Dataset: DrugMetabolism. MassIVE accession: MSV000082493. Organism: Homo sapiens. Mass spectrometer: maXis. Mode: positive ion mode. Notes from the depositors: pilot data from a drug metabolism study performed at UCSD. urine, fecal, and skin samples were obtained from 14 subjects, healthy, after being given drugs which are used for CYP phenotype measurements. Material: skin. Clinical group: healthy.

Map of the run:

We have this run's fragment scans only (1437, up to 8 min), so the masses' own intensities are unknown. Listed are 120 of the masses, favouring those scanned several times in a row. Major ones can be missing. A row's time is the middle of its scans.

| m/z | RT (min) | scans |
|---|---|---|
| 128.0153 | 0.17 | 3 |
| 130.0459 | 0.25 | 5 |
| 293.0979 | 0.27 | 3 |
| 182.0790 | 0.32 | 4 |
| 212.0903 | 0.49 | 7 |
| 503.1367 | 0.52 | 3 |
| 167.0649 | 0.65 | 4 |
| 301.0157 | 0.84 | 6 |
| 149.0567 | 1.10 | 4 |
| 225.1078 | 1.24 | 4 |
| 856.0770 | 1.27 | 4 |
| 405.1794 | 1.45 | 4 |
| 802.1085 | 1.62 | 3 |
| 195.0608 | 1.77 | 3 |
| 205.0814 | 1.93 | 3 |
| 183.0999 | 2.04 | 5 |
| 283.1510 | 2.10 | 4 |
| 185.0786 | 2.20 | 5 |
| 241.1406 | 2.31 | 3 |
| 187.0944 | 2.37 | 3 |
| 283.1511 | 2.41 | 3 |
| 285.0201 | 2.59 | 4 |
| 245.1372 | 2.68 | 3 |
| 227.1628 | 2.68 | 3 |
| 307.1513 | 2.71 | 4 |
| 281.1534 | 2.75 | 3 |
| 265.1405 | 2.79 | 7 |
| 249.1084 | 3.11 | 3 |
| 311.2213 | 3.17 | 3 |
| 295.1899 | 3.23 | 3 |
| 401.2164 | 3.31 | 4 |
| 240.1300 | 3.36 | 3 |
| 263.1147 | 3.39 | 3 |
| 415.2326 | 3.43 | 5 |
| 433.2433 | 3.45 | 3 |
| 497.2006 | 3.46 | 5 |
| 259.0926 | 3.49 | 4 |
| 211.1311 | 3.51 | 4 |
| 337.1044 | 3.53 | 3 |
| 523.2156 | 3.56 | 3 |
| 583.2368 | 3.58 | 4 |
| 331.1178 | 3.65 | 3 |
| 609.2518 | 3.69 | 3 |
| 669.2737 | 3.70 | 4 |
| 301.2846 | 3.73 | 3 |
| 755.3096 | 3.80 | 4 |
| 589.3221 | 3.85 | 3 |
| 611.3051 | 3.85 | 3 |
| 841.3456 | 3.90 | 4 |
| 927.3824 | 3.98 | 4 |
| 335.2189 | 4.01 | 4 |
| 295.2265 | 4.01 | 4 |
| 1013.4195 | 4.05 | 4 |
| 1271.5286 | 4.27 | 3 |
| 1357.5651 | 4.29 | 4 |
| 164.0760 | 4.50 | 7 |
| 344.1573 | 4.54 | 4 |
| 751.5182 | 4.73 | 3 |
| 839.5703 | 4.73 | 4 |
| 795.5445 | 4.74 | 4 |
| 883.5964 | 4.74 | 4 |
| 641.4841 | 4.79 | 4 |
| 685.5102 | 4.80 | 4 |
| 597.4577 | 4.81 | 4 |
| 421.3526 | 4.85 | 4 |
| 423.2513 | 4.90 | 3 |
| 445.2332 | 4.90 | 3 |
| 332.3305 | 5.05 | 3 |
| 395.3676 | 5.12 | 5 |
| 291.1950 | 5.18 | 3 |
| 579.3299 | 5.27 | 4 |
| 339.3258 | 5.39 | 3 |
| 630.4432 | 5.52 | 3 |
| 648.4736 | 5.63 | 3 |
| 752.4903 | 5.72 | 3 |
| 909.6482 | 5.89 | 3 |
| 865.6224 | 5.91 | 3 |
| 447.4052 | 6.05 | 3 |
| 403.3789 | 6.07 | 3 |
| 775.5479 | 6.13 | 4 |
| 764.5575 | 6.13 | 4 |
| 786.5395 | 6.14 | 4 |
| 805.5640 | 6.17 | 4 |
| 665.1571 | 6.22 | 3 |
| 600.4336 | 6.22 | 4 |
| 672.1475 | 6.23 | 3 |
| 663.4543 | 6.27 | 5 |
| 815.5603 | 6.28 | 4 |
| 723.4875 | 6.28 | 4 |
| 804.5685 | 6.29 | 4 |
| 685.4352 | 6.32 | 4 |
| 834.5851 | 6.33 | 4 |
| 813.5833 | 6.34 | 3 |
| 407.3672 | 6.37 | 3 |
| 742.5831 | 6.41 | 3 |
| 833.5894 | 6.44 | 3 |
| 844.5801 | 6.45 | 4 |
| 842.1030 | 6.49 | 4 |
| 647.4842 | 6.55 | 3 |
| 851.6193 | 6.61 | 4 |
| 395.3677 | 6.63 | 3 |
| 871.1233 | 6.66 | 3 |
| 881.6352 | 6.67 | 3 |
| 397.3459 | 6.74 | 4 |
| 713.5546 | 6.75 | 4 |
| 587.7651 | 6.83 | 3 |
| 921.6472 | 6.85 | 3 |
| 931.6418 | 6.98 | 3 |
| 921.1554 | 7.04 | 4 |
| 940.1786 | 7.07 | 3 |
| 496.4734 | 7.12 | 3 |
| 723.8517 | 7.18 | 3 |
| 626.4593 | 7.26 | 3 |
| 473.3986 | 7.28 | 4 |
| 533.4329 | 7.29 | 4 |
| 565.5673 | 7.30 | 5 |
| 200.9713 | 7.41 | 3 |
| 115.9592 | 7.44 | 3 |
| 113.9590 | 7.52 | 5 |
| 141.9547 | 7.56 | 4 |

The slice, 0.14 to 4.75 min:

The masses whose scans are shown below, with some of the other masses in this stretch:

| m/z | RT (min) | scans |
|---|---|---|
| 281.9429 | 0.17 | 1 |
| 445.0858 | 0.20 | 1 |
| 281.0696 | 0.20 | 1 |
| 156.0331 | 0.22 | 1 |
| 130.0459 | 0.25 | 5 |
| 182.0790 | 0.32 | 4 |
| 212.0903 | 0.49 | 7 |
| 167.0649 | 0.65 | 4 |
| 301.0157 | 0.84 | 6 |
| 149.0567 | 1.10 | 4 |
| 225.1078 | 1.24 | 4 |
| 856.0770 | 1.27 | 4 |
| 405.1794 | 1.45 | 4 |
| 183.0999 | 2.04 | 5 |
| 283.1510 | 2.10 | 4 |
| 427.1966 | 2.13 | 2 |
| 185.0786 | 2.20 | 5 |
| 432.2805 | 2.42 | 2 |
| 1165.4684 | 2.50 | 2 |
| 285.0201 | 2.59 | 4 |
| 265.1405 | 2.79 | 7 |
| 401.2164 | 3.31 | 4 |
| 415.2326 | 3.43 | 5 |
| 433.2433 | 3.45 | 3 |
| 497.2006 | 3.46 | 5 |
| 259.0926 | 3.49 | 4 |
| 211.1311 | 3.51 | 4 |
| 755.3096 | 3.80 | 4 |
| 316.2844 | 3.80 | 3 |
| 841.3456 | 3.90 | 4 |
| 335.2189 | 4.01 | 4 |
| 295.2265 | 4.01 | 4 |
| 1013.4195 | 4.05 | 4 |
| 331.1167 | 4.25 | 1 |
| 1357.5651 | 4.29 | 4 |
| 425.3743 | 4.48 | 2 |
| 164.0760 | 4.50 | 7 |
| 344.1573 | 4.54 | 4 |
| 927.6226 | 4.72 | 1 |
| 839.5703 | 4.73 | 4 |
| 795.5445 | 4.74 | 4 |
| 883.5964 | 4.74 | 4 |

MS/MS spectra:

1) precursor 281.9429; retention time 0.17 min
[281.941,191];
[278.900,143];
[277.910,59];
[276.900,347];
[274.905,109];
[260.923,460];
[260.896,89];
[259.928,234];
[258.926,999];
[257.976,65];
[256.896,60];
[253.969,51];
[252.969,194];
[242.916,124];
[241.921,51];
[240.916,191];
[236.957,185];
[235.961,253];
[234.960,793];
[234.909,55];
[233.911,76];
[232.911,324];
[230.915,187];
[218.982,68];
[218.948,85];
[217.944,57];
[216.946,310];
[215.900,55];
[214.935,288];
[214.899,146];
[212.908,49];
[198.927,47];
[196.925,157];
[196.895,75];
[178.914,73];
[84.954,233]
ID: Likely inorganic or metal-containing ion.

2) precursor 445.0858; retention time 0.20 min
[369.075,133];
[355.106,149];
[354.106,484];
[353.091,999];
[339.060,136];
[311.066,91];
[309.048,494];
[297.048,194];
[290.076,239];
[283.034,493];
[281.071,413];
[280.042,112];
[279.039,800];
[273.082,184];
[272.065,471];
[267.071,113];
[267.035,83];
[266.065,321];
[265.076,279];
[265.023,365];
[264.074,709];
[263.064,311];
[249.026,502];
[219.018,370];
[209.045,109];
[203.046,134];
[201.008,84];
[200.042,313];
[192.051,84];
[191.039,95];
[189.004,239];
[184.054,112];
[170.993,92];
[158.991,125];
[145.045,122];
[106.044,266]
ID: Likely metal adduct ion. This scan alone may not settle the call.

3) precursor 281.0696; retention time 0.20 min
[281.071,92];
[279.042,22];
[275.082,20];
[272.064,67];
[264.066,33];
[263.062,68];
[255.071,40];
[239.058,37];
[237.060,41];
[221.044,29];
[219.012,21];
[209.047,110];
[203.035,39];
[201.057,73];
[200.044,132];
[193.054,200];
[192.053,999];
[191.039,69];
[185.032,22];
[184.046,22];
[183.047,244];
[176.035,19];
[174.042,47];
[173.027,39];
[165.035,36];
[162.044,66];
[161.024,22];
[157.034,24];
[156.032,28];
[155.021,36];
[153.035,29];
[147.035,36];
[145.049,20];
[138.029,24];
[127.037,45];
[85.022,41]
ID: Likely calcium adduct ion: CaC12H17O5+.

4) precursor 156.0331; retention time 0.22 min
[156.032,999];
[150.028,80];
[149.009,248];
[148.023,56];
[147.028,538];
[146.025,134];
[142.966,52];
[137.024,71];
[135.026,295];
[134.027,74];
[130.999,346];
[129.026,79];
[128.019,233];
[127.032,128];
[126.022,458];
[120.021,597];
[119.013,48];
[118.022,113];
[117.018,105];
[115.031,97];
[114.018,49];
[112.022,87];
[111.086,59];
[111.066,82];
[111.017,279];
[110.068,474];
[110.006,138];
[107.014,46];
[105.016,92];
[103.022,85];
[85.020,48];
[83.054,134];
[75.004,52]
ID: Precursor loses CH2O to 126.022.

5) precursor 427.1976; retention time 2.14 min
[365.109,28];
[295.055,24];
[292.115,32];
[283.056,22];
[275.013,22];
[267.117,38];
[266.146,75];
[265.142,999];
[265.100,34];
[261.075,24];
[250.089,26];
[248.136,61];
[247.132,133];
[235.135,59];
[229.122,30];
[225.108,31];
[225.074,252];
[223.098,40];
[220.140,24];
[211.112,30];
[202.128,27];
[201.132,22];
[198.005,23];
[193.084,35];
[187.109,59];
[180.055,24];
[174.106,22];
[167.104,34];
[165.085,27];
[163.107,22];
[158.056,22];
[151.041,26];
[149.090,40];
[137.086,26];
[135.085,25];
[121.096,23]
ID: C21H31O9+; most likely C21H30O9 as [M+H]+. No structure assigned.
Peak assignments: 223.098: C12H15O4+; 225.074: C11H13O5+; 247.132: C15H19O3+; 265.142: C15H21O4+

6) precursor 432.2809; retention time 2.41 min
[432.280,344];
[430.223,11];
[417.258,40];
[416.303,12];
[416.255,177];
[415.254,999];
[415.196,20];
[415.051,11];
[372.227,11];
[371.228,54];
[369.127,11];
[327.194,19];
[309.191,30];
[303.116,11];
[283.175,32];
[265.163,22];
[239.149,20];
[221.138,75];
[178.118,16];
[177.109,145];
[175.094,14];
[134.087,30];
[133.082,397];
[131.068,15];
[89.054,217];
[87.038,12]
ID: Ion formula C18H42NO10+; adduct and structure open. This ion alone may not settle the call.
Peak assignments: 221.138: C10H21O5+; 371.228: C16H35O9+ (C2H7NO lost); 415.254: C18H39O10+ (NH3 lost); 432.280: C18H42NO10+ precursor

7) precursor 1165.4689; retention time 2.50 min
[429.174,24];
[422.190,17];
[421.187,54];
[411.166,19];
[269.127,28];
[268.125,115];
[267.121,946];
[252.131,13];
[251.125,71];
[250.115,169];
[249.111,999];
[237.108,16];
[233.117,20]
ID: Ion formula C56H77O26+; adduct and structure open. Class: Lignan glycosides.
Peak assignments: 249.111: C14H17O4+; 251.125: C14H19O4+; 267.121: C14H19O5+

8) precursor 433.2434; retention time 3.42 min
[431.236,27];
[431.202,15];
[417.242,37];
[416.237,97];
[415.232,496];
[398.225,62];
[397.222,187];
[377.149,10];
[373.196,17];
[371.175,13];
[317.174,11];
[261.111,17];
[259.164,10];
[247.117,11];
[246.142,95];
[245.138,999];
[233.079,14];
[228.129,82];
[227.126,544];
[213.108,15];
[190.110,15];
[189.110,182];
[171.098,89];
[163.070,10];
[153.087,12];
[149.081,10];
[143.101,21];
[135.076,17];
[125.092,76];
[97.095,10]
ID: Ion formula probably C21H37O9+.
Peak assignments: 189.110: C9H17O4+; 227.126: C12H19O4+; 245.138: C12H21O5+; 397.222: C21H33O7+ (2 H2O lost); 415.232: C21H35O8+ (H2O lost)

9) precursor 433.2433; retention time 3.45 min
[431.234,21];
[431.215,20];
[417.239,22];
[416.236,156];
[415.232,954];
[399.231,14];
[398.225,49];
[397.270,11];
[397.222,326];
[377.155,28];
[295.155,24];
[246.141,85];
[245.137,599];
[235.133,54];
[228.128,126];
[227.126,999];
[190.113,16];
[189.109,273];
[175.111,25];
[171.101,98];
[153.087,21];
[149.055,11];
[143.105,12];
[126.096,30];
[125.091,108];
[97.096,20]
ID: Ion formula probably C21H37O9+.
Peak assignments: 171.101: C9H15O3+; 189.109: C9H17O4+; 227.126: C12H19O4+; 235.133: C14H19O3+; 245.137: C12H21O5+; 397.222: C21H33O7+ (2 H2O lost); 415.232: C21H35O8+ (H2O lost)

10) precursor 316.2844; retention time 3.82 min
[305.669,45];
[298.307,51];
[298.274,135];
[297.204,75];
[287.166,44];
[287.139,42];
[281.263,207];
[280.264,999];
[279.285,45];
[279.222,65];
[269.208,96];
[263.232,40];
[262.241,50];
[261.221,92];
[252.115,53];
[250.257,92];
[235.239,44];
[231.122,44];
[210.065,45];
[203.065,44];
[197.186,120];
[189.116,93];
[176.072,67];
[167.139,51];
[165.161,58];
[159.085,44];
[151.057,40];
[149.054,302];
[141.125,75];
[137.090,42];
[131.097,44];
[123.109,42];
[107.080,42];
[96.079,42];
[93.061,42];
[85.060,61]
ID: Ion formula C18H38NO3+; adduct and structure open.
Peak assignments: 96.079: C6H10N+; 141.125: C9H17O+; 165.161: C12H21+; 235.239: C17H31+; 280.264: C18H34NO+ (2 H2O lost); 298.274: C18H36NO2+ (H2O lost)

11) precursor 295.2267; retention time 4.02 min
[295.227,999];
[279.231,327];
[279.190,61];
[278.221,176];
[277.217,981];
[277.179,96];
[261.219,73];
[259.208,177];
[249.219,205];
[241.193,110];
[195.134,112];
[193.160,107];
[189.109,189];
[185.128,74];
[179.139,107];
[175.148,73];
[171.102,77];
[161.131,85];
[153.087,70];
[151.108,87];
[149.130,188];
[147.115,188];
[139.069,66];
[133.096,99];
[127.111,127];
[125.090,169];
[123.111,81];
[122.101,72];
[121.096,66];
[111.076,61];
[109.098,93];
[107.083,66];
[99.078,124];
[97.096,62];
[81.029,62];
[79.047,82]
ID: Ion formula C18H31O3+; adduct and structure open.
Peak assignments: 127.111: C8H15O+; 147.115: C11H15+; 149.130: C11H17+; 161.131: C12H17+; 171.102: C9H15O3+; 175.148: C13H19+; 241.193: C18H25+ (3 H2O lost); 249.219: C17H29O+ (CH2O2 lost); 277.217: C18H29O2+ (H2O lost); 295.227: C18H31O3+ precursor

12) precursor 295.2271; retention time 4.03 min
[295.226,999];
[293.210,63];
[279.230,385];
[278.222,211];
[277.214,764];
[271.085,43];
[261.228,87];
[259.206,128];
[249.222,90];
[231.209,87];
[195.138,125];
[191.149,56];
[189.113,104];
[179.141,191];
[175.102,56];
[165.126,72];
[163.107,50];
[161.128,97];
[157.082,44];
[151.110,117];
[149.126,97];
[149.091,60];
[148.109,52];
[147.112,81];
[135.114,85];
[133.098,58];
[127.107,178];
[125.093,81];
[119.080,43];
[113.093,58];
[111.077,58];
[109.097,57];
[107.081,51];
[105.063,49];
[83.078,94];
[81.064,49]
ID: Ion formula C18H31O3+; adduct and structure open.
Peak assignments: 151.110: C10H15O+; 165.126: C11H17O+; 179.141: C12H19O+; 195.138: C12H19O2+; 231.209: C17H27+ (CH2O2 + H2O lost); 249.222: C17H29O+ (CH2O2 lost); 259.206: C18H27O+ (2 H2O lost); 277.214: C18H29O2+ (H2O lost); 295.226: C18H31O3+ precursor

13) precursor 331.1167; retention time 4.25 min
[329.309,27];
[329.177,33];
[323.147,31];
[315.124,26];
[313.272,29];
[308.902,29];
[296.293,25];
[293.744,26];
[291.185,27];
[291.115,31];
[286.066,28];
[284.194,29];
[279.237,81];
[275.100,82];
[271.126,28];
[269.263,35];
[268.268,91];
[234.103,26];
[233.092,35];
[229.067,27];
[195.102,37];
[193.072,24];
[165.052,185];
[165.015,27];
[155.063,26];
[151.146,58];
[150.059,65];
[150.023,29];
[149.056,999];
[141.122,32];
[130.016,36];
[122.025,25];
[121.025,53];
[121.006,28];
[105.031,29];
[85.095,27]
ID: Ion formula probably C18H19O6+. Some main peaks are unassigned, so the spectrum may be mixed.

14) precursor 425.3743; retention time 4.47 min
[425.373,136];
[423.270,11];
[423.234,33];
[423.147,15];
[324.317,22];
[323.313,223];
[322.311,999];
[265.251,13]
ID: [M+H]+ of C25H48N2O3; a weak lead is CCCCCCCCC=CCCCCCCCC(=O)NCCC[N+](C)(C)CC(=O)[O-] or something close to it.
Peak assignments: 322.311: C21H40NO+; 425.373: C25H49N2O3+ precursor

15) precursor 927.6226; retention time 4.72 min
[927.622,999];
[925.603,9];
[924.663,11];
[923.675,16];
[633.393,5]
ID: Ion formula probably C46H93N2O12P2+. This ion alone may not settle the call.

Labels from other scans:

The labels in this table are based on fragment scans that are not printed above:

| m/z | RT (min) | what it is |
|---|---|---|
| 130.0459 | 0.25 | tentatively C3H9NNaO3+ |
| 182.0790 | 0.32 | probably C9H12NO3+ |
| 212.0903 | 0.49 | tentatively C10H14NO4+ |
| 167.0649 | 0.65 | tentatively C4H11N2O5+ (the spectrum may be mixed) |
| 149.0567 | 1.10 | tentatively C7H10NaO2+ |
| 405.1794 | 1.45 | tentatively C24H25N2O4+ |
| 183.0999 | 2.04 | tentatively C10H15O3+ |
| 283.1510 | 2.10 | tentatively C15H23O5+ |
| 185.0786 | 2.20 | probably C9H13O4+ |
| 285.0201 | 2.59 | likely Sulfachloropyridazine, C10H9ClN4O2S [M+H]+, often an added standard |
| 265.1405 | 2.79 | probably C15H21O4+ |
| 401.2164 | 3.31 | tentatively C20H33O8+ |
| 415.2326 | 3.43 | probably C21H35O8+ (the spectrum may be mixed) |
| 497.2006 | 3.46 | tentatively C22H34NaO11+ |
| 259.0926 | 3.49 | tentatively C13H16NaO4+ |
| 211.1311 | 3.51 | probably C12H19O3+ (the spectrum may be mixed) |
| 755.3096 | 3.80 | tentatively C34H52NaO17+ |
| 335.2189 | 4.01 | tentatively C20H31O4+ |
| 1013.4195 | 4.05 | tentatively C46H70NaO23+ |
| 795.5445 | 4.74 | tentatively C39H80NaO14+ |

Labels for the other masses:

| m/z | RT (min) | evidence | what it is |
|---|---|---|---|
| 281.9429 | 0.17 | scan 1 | probably an inorganic or metal-containing ion |
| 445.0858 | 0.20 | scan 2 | probably a metal adduct ion |
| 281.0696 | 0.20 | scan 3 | probably a calcium adduct ion |
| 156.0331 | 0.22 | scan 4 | unlabelled |
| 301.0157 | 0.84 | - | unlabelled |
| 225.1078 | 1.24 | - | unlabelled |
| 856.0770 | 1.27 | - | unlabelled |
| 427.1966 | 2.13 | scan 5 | probably C21H30O9 [M+H]+ |
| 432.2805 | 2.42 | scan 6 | probably C18H42NO10+ |
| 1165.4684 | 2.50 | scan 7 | C56H77O26+ |
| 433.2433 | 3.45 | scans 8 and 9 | tentatively C21H37O9+ |
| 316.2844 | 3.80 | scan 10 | C18H38NO3+ |
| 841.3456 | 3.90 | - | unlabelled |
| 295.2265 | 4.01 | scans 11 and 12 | C18H31O3+ |
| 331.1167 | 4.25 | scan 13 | tentatively C18H19O6+ (the spectrum may be mixed) |
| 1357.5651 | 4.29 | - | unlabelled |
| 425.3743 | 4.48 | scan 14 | tentatively CCCCCCCCC=CCCCCCCCC(=O)NCCC[N+](C)(C)CC(=O)[O-] or an isomer, C25H48N2O3 [M+H]+, usually a lab contaminant |
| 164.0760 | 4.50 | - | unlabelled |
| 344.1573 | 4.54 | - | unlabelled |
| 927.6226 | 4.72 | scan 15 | tentatively C46H93N2O12P2+ |
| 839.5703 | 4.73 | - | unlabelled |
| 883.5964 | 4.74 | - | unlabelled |